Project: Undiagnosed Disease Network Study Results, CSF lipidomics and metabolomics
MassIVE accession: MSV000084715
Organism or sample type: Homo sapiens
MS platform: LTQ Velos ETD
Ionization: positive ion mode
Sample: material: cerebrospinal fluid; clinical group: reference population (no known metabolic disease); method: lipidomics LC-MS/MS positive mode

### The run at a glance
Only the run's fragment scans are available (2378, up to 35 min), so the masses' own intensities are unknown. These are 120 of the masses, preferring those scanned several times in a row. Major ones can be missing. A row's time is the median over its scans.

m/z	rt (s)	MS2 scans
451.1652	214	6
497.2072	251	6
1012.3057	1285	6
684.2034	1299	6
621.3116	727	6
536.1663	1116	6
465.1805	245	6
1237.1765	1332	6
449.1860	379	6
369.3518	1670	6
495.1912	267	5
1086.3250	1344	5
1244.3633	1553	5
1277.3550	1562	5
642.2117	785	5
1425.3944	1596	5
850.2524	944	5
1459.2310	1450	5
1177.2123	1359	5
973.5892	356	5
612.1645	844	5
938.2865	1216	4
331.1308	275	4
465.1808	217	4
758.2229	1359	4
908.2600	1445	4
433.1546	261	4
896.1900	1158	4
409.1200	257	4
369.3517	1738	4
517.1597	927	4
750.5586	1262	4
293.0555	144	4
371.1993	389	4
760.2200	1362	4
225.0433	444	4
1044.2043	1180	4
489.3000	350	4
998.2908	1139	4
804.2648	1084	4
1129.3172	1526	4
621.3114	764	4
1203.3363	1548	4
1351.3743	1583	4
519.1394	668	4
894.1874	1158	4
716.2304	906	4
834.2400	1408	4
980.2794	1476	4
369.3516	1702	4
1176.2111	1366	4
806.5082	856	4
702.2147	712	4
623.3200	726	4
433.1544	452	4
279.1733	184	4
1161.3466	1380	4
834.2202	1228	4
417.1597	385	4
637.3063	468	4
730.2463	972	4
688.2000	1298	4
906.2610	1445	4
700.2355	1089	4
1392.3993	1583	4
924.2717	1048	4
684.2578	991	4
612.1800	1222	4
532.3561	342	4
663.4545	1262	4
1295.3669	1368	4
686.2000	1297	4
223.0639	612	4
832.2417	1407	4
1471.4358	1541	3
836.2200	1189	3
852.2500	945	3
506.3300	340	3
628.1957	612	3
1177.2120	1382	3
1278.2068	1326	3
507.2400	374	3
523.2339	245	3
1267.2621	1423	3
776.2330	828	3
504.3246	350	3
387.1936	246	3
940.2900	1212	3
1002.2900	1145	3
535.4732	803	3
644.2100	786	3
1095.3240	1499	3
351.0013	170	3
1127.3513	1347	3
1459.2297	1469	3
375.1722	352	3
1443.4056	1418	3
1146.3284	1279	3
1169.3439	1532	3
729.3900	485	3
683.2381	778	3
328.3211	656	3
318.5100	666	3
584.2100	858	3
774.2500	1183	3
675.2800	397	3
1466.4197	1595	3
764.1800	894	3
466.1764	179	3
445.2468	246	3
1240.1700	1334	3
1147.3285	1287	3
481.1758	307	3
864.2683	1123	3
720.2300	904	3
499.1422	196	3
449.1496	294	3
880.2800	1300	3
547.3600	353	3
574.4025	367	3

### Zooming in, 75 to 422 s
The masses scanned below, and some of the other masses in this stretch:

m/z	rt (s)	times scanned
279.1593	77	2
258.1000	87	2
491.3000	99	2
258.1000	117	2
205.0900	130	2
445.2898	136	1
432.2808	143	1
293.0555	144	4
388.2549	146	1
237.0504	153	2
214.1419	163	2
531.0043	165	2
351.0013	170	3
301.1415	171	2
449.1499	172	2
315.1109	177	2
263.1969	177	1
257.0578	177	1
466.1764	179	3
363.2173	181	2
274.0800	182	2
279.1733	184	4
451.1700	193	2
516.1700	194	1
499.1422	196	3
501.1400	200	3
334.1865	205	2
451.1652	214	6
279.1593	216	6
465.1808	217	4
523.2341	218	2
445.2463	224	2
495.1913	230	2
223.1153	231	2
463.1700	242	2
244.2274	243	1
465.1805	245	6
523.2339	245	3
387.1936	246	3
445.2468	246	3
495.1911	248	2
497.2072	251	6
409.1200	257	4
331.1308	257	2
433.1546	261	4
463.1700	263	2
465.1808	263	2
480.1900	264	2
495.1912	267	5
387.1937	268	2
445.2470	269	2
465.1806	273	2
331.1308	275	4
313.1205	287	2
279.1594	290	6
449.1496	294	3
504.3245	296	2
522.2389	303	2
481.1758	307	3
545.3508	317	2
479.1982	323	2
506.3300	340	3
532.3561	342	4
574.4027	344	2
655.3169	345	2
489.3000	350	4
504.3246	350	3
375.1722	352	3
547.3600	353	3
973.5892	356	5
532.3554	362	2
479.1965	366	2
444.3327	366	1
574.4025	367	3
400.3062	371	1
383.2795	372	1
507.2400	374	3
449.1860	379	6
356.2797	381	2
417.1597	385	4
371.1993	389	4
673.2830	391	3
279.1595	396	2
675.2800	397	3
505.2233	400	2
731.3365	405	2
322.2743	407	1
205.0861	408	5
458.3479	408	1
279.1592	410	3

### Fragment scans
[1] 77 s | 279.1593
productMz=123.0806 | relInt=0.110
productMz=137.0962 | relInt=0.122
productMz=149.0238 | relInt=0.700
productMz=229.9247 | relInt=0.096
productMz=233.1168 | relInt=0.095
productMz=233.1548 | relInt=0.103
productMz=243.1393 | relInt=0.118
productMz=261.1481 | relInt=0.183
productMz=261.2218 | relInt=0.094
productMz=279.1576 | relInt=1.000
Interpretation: C16H23O4+; most likely C16H22O4 as [M+H]+. No structure assigned. Estimated probability 0.85.
Peak formulas, by exact mass: 279.1576: C16H23O4+ precursor | 261.1481: C16H21O3+ | 243.1393: C16H19O2+ | 233.1548: C15H21O2+ | 233.1168: C14H17O3+ | 149.0238: C8H5O3+ | 137.0962: C9H13O+ | 123.0806: C8H11O+
Chance of each structure for C16H22O4 [M+H]+: 16% Octyl hydrogen phthalate, CCCCCCCCOC(=O)c1ccccc1C(=O)O | 7% Dibutyl phthalate, CCCCOC(=O)c1ccccc1C(=O)OCCCC | 77% none of these

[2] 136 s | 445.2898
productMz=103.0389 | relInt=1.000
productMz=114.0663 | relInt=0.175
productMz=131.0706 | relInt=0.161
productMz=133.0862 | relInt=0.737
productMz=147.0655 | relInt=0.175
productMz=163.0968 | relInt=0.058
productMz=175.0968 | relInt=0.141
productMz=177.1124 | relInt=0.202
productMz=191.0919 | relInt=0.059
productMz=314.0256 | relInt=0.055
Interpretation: Fragments with one fitting formula: 133.0862 C6H13O3+, 131.0706 C6H11O3+, 114.0663 C4H8N3O+, 103.0389 C4H7O3+. Often a marker: 133.0862 (polyethylene glycol unit); isomers are possible.

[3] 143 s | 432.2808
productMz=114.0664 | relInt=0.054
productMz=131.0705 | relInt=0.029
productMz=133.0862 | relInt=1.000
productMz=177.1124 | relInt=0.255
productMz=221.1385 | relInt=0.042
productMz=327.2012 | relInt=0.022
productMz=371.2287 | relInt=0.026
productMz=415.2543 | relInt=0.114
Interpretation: [M+NH4]+ of C18H38O10: Nonaethylene glycol, OCCOCCOCCOCCOCCOCCOCCOCCOCCO. Estimated probability 0.92. Class: Organooxygen compounds.
Peak formulas, by exact mass: 415.2543: C18H39O10+ | 221.1385: C10H21O5+ (*CCOCCOCCOCCOCCO) | 177.1124: C8H17O4+ (*CCOCCOCCOCCO) | 133.0862: C6H13O3+ (*CCOCCOCCO)
Chance of each structure for C18H38O10 [M+NH4]+: 92% Nonaethylene glycol, OCCOCCOCCOCCOCCOCCOCCOCCOCCO | 8% none of these

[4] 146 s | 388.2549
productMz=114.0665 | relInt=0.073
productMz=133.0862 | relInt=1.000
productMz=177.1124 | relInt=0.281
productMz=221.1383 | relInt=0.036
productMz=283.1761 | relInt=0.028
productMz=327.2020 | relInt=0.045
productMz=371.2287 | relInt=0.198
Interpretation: [M+NH4]+ of C16H34O9: Octaethylene glycol, OCCOCCOCCOCCOCCOCCOCCOCCO. Estimated probability 0.92.
Peak formulas, by exact mass: 371.2287: C16H35O9+ | 327.2020: C14H31O8+ (*OCCOCCOCCOCCOCCOCCOCCO) | 177.1124: C8H17O4+ (*CCOCCOCCOCCO) | 133.0862: C6H13O3+ (*CCOCCOCCO)
Chance of each structure for C16H34O9 [M+NH4]+: 92% Octaethylene glycol, OCCOCCOCCOCCOCCOCCOCCOCCO | 8% none of these

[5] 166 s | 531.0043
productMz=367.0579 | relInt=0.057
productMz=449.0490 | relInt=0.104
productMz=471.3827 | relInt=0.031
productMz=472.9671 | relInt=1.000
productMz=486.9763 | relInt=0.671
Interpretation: Likely inorganic or metal-containing ion. A better scan would help confirm this. Estimated probability 0.78.

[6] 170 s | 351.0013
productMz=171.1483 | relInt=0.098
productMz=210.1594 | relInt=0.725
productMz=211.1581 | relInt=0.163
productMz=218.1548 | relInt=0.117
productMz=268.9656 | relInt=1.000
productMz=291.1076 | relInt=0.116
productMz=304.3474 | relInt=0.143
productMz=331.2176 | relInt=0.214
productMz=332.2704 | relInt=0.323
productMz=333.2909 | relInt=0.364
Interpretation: Likely salt cluster ion: C8H12O8Na5+. A better scan would help confirm this. Estimated probability 0.93.

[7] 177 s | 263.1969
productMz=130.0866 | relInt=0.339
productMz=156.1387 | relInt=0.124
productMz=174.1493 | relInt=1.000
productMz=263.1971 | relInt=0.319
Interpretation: C12H27N2O4+; most likely C12H26N2O4 as [M+H]+. No structure assigned. Estimated probability 0.98.
Peak formulas, by exact mass: 263.1971: C12H27N2O4+ precursor | 174.1493: C9H20NO2+ | 156.1387: C9H18NO+ | 130.0866: C6H12NO2+

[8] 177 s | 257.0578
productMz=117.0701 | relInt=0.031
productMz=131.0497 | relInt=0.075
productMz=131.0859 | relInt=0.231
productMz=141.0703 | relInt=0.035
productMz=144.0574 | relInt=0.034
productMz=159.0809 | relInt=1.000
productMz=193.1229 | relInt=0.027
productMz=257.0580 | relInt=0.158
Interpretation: Candidate ion formulas, none certain: C11H14O5P+, score 0.63; C12H14ClO4+, score 0.29; C13H14KO3+, score 0.08. The first would be C11H13O5P as [M+H]+. If C11H14O5P+: peaks explained: 159.0809 C11H11O+, 131.0859 C10H11+, 131.0497 C9H7O+. Mass differences fit H3PO4 to 159.0809.

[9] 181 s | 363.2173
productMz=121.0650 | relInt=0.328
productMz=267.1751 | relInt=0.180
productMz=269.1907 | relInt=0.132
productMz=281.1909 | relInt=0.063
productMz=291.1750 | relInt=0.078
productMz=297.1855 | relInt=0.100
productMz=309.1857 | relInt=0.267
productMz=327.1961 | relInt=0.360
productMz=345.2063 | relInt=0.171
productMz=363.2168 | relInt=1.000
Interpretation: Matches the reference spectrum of Hydrocortisone. Formula C21H30O5, ion [M+H]+, structure CC12CCC(=O)C=C1CCC1C2C(O)CC2(C)C1CCC2(O)C(=O)CO.
Peak formulas, by exact mass: 363.2168: C21H31O5+ precursor | 345.2063: C21H29O4+ | 327.1961: C21H27O3+ | 309.1857: C21H25O2+ | 297.1855: C20H25O2+ | 291.1750: C21H23O+ | 281.1909: C20H25O+ | 269.1907: C19H25O+ | 267.1751: C19H23O+ | 121.0650: C8H9O+

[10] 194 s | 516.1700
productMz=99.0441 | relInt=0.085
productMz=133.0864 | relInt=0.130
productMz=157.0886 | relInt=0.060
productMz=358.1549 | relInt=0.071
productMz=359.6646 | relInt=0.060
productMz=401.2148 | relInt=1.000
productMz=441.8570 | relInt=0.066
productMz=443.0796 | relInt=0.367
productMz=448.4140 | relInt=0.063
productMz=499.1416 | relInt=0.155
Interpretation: Candidate ion formulas, none certain: C21H35NNaO8S2+, score 0.14. Fragments with one fitting formula: 133.0864 C6H13O3+.

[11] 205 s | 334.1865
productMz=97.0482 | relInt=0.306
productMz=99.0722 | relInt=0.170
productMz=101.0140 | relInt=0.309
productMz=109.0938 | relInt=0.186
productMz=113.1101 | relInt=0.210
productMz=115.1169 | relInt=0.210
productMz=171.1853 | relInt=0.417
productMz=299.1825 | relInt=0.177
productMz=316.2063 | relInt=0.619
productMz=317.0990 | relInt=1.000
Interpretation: Ion formula C15H28NO7+; adduct and structure open. A better scan would help confirm this. Much of the strong signal is not assigned to this ion.

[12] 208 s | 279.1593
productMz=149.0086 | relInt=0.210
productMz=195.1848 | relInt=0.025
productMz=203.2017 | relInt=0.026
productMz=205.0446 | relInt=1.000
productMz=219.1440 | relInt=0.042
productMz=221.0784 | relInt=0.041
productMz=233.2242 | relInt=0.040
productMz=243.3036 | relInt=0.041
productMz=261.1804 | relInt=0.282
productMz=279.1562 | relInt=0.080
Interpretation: Ion formula C16H23O4+; adduct and structure open. A better scan would help confirm this. Much of the strong signal is not assigned to this ion.

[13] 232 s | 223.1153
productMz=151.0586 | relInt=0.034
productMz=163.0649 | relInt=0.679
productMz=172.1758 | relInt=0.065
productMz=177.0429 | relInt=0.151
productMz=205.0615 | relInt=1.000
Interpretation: Ion formula C13H19OS+; adduct and structure open. A better scan would help confirm this. Much of the strong signal is not assigned to this ion.

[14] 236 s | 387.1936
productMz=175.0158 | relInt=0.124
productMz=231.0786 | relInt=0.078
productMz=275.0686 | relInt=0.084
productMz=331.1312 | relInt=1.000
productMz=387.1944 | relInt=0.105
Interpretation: Candidate ion formulas, none certain: C19H32O6P+, score 0.55; C24H28NaO3+, score 0.09. The first would be C19H31O6P as [M+H]+. If C19H32O6P+: fragments: 331.1312 C15H24O6P+, 275.0686 C11H16O6P+, 231.0786 C10H16O4P+, 175.0158 C6H8O4P+. Mass differences fit C4H8 to 331.1312.

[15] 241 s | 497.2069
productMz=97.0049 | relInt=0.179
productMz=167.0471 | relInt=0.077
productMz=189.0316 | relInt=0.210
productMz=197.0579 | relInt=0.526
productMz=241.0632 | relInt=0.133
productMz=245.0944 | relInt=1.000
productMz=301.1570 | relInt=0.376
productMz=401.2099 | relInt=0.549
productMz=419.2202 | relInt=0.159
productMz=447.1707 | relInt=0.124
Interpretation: Likely calcium adduct ion: CaC18H39N3O8S+. Estimated probability 0.51.

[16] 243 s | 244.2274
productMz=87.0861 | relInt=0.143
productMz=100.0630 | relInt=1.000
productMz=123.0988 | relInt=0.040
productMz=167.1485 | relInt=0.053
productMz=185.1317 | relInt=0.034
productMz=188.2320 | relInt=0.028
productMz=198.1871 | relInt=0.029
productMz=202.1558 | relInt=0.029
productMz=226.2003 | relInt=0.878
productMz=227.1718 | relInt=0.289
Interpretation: Tentative composition C14H30NO2+. A better scan would help confirm this.

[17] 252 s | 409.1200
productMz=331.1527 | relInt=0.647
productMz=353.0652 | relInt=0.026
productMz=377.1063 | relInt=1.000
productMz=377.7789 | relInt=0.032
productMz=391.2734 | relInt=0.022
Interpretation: Likely metal adduct ion. A better scan would help confirm this. Estimated probability 0.79.

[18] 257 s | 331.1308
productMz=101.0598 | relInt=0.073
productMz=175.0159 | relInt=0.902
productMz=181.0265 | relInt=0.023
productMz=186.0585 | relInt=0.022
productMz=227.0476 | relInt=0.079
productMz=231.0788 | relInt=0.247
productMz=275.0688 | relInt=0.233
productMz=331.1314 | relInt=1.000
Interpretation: Tentative composition C15H24O6P+. Estimated probability 0.50.
Peak formulas, by exact mass: 331.1314: C15H24O6P+ precursor | 275.0688: C11H16O6P+ | 231.0788: C10H16O4P+ | 227.0476: C10H12O4P+ | 175.0159: C6H8O4P+ | 101.0598: C5H9O2+
Chance of each structure for C15H23O6P [M+H]+: 15% CCCCOP(=O)(OCC1(CO)COC1)Oc1ccccc1 (in silico) | 85% none of these

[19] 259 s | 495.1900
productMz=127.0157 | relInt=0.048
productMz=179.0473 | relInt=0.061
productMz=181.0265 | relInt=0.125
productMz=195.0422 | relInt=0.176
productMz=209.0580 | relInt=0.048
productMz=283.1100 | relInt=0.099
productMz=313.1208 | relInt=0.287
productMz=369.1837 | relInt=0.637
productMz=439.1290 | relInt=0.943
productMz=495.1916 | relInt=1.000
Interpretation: Candidate ion formulas, none certain: C21H37O9P2+, score 0.23. Mass differences fit C4H8 to 439.1290.

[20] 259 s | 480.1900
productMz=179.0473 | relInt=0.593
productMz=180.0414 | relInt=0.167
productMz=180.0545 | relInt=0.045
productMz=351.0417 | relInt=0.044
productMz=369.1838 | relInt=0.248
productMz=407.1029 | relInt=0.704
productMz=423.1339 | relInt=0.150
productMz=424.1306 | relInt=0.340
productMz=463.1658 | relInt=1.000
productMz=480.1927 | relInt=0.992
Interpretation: Candidate ion formulas, none certain: C29H26N3O4+, score 0.33; C27H27N3NaO4+, score 0.19.

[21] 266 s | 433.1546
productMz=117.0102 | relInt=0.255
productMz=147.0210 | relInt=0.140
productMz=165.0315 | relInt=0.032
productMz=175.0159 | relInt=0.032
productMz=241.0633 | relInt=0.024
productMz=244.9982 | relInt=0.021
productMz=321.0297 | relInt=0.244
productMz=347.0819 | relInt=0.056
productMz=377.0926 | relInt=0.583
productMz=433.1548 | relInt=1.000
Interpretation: Tentative composition C19H31O7P2+. Estimated probability 0.54.
Peak formulas, by exact mass: 433.1548: C19H31O7P2+ precursor | 377.0926: C15H23O7P2+ | 347.0819: C14H21O6P2+ | 321.0297: C11H15O7P2+ | 241.0633: C11H14O4P+ | 175.0159: C6H8O4P+ | 165.0315: C5H10O4P+ | 147.0210: C5H8O3P+
Chance of each structure for C19H30O7P2 [M+H]+: 16% CC(C)(C)c1ccc(OP2(=O)OCC3(COP(=O)(O)C3)CO2)c(C(C)(C)C)c1 (in silico) | 84% none of these

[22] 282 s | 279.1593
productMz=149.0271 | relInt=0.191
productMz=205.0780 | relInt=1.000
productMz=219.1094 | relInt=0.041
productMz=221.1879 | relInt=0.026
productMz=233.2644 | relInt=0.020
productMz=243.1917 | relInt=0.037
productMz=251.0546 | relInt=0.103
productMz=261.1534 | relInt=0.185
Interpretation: Tentative composition C16H23O4+. Much of the strong signal is not assigned to this ion.

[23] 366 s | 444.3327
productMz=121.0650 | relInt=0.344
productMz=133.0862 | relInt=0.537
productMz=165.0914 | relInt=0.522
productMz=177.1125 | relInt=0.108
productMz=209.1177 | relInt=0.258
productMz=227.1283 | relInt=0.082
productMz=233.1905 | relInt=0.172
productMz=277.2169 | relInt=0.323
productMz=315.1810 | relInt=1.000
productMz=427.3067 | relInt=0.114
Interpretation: Ion formula C24H46NO6+; adduct and structure open. Estimated probability 1.00. Class: Benzene and substituted derivatives.
Peak formulas, by exact mass: 427.3067: C24H43O6+ | 315.1810: C16H27O6+ | 233.1905: C16H25O+ | 227.1283: C12H19O4+ | 209.1177: C12H17O3+ | 165.0914: C10H13O2+ | 121.0650: C8H9O+

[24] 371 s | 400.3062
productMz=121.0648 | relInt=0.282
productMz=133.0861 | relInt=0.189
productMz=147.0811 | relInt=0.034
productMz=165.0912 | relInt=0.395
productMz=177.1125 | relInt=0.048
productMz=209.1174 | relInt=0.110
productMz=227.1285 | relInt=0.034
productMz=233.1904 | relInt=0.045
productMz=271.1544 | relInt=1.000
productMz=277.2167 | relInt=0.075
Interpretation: Ion formula C22H42NO5+; adduct and structure open. Estimated probability 1.00.
Peak formulas, by exact mass: 271.1544: C14H23O5+ | 209.1174: C12H17O3+ | 165.0912: C10H13O2+ | 121.0648: C8H9O+

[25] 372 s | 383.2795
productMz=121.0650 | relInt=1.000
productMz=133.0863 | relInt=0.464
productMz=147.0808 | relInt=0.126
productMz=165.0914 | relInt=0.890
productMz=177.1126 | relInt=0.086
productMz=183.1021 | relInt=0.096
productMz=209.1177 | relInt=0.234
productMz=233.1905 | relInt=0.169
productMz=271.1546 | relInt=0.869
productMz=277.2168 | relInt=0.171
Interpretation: [M+H]+ of C22H38O5, probably Triton X-45(n=4), CC(C)(C)CC(C)(C)c1ccc(OCCOCCOCCOCCO)cc1. Estimated probability 0.75.
Peak formulas, by exact mass: 277.2168: C18H29O2+ (*CCOCCOc1ccc(C(C)(C)CC(C)(C)C)cc1) | 271.1546: C14H23O5+ (*c1ccc(OCCOCCOCCOCCO)cc1) | 233.1905: C16H25O+ (*CCOc1ccc(C(C)(C)CC(C)(C)C)cc1) | 209.1177: C12H17O3+ | 183.1021: C10H15O3+ | 165.0914: C10H13O2+ | 147.0808: C10H11O+ | 121.0650: C8H9O+
Chance of each structure for C22H38O5 [M+H]+: 75% Triton X-45(n=4), CC(C)(C)CC(C)(C)c1ccc(OCCOCCOCCOCCO)cc1 | 25% none of these

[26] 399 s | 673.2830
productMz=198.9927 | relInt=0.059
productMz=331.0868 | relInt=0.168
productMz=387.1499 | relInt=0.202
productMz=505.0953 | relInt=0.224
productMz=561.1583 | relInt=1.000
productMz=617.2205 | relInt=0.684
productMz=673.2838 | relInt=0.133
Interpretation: Candidate ion formulas, none certain: C33H46NaO13+, score 0.47. Mass differences fit C4H8 to 617.2205.

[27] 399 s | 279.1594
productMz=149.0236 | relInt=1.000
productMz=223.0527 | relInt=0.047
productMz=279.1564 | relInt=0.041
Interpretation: Tentatively Dibutyl phthalate, CCCCOC(=O)c1ccccc1C(=O)OCCCC or a related isomer (C16H22O4, [M+H]+). Estimated probability 0.51. Class: Benzene and substituted derivatives.
Peak formulas, by exact mass: 279.1564: C16H23O4+ precursor | 149.0236: C8H5O3+

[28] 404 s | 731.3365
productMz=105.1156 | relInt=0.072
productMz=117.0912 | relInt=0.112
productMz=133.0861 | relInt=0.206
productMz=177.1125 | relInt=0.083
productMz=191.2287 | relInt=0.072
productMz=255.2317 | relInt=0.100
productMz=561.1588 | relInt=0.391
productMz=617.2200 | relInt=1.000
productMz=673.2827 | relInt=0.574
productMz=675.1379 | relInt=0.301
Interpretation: Fragments with one fitting formula: 133.0861 C6H13O3+, 117.0912 C6H13O2+. Often a marker: 133.0861 (polyethylene glycol unit); isomers are possible.

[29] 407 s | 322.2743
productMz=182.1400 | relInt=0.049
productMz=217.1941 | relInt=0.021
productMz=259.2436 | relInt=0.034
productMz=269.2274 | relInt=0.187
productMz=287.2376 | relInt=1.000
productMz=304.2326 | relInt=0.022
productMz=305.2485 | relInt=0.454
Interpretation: C20H36NO2+; most likely C20H32O2 as [M+NH4]+. No structure assigned. Estimated probability 0.98.
Peak formulas, by exact mass: 305.2485: C20H33O2+ | 287.2376: C20H31O+ | 269.2274: C20H29+

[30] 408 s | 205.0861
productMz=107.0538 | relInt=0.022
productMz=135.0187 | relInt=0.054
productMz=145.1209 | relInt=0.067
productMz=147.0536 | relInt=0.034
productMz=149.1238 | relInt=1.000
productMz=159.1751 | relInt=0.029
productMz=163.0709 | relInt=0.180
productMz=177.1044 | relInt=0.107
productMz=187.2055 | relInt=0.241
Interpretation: Tentative composition C12H13O3+. A better scan would help confirm this. Much of the strong signal is not assigned to this ion.

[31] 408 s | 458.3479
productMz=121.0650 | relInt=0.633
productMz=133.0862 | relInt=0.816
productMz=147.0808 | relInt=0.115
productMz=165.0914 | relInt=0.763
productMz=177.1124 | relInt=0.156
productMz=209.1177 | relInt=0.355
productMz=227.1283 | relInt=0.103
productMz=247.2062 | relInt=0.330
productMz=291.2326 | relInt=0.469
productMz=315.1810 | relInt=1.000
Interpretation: C25H48NO6+; most likely C25H44O6 as [M+NH4]+. No structure assigned. Estimated probability 1.00. Class: Benzene and substituted derivatives.
Peak formulas, by exact mass: 315.1810: C16H27O6+ | 247.2062: C17H27O+ | 227.1283: C12H19O4+ | 209.1177: C12H17O3+ | 165.0914: C10H13O2+ | 147.0808: C10H11O+ | 121.0650: C8H9O+
Chance of each structure for C25H44O6 [M+NH4]+: 43% CCCCCCC(C)(C)c1ccc(OCCOCCOCCOCCOCCO)cc1 | 11% CCCCCCCCCc1ccc(OCCOCCOCCOCCOCCO)cc1 | 4% CCCCCC(C)(CC)c1ccc(OCCOCCOCCOCCOCCO)cc1 | 4% CCC(C)CCC(CC)c1ccc(OCCOCCOCCOCCOCCO)cc1 | 38% none of these

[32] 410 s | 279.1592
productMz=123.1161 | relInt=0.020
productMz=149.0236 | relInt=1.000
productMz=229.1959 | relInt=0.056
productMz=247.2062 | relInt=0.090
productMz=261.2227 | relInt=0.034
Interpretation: Tentatively Dibutyl phthalate, CCCCOC(=O)c1ccccc1C(=O)OCCCC or a related isomer (C16H22O4, [M+H]+). Estimated probability 0.51.
Peak formulas, by exact mass: 149.0236: C8H5O3+

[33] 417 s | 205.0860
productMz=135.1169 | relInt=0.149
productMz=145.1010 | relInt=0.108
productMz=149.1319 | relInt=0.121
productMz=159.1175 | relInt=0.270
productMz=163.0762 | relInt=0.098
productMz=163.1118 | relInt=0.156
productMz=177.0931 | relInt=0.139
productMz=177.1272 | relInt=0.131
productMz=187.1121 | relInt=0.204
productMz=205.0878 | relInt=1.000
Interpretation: Tentative composition C12H13O3+. A better scan would help confirm this.

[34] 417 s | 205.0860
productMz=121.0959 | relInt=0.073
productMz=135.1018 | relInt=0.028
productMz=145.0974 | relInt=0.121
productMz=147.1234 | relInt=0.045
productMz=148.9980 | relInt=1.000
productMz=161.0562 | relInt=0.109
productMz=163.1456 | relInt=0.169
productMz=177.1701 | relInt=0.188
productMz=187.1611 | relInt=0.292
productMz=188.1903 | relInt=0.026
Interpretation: Tentative composition C12H13O3+. A better scan would help confirm this. Much of the strong signal is not assigned to this ion.

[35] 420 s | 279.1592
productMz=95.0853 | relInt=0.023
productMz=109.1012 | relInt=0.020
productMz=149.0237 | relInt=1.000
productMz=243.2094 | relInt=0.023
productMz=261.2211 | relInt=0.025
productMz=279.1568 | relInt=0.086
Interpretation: Tentatively Dibutyl phthalate, CCCCOC(=O)c1ccccc1C(=O)OCCCC or a related isomer (C16H22O4, [M+H]+). Estimated probability 0.52. Class: Benzene and substituted derivatives.
Peak formulas, by exact mass: 279.1568: C16H23O4+ precursor | 149.0237: C8H5O3+

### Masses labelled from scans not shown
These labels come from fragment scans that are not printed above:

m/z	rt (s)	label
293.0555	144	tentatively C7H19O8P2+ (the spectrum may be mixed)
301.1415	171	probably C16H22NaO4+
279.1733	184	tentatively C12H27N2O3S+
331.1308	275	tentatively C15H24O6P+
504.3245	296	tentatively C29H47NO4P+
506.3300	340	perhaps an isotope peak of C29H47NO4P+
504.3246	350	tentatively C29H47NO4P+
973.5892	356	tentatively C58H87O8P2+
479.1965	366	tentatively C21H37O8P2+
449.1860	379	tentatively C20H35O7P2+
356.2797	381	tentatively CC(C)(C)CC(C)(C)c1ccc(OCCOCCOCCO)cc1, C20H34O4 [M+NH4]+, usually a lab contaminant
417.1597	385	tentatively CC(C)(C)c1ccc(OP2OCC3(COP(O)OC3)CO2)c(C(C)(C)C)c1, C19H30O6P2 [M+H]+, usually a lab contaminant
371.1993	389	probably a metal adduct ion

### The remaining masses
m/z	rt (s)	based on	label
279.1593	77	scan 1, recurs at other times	probably C16H22O4 [M+H]+ (perhaps background, or a peak's tail)
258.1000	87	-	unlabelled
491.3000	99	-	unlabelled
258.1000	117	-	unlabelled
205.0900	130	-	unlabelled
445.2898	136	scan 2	unlabelled
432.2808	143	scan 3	Nonaethylene glycol, C18H38O10 [M+NH4]+, usually a lab contaminant
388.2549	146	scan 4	Octaethylene glycol, C16H34O9 [M+NH4]+, usually a lab contaminant
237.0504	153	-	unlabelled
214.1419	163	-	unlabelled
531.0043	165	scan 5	probably an inorganic or metal-containing ion
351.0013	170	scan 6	probably a salt cluster ion
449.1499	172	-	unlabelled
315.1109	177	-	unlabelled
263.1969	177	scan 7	probably C12H26N2O4 [M+H]+
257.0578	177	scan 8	unlabelled
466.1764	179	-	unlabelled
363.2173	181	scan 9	putatively Hydrocortisone, C21H30O5 [M+H]+
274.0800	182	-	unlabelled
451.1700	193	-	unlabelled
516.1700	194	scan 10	unlabelled
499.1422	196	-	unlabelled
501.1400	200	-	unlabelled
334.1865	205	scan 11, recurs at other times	probably C15H28NO7+ (the spectrum may be mixed) (perhaps background, or a peak's tail)
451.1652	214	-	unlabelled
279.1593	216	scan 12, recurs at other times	probably C16H23O4+ (the spectrum may be mixed) (perhaps background, or a peak's tail)
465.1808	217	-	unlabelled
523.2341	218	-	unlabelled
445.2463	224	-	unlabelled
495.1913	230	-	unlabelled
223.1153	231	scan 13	probably C13H19OS+ (the spectrum may be mixed)
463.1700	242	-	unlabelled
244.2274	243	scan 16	tentatively C14H30NO2+
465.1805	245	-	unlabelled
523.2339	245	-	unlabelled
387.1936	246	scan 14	unlabelled
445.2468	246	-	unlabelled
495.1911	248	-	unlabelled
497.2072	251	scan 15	probably a calcium adduct ion
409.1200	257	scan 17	probably a metal adduct ion
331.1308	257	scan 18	tentatively C15H24O6P+
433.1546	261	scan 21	tentatively C19H31O7P2+
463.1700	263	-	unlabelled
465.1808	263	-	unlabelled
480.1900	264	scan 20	unlabelled
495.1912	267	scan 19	unlabelled
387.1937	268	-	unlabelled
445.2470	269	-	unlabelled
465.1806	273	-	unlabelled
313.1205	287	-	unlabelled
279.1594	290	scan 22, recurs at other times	tentatively C16H23O4+ (the spectrum may be mixed) (perhaps background, or a peak's tail)
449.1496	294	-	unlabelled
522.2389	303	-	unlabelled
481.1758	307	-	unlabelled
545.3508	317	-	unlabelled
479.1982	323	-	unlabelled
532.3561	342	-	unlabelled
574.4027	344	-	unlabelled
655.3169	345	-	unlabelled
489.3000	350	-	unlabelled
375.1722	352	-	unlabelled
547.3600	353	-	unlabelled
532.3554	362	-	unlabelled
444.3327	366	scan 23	C24H46NO6+
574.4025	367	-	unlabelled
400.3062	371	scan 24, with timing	probably [M+NH4]+ of the molecule that gives 383.2795 (likely Triton X-45(n=4)), usually a lab contaminant
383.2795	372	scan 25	likely Triton X-45(n=4), C22H38O5 [M+H]+, usually a lab contaminant
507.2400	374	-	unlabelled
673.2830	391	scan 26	unlabelled
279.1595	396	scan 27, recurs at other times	tentatively Dibutyl phthalate or an isomer, C16H22O4 [M+H]+, usually a lab contaminant (perhaps background, or a peak's tail)
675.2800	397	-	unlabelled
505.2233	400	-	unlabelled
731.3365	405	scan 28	unlabelled
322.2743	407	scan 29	probably C20H32O2 [M+NH4]+
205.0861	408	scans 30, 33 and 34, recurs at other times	tentatively C12H13O3+ (the spectrum may be mixed) (perhaps background, or a peak's tail)
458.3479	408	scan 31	probably C25H44O6 [M+NH4]+, in a PEG-type series, so probably a contaminant
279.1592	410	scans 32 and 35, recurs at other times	tentatively Dibutyl phthalate or an isomer, C16H22O4 [M+H]+, usually a lab contaminant (perhaps background, or a peak's tail)

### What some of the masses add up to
- At 372 s, 2 masses probably come from one molecule, likely Triton X-45(n=4) (C22H38O5), usually a lab contaminant: 383.2795 [M+H]+ and 400.3062 [M+NH4]+.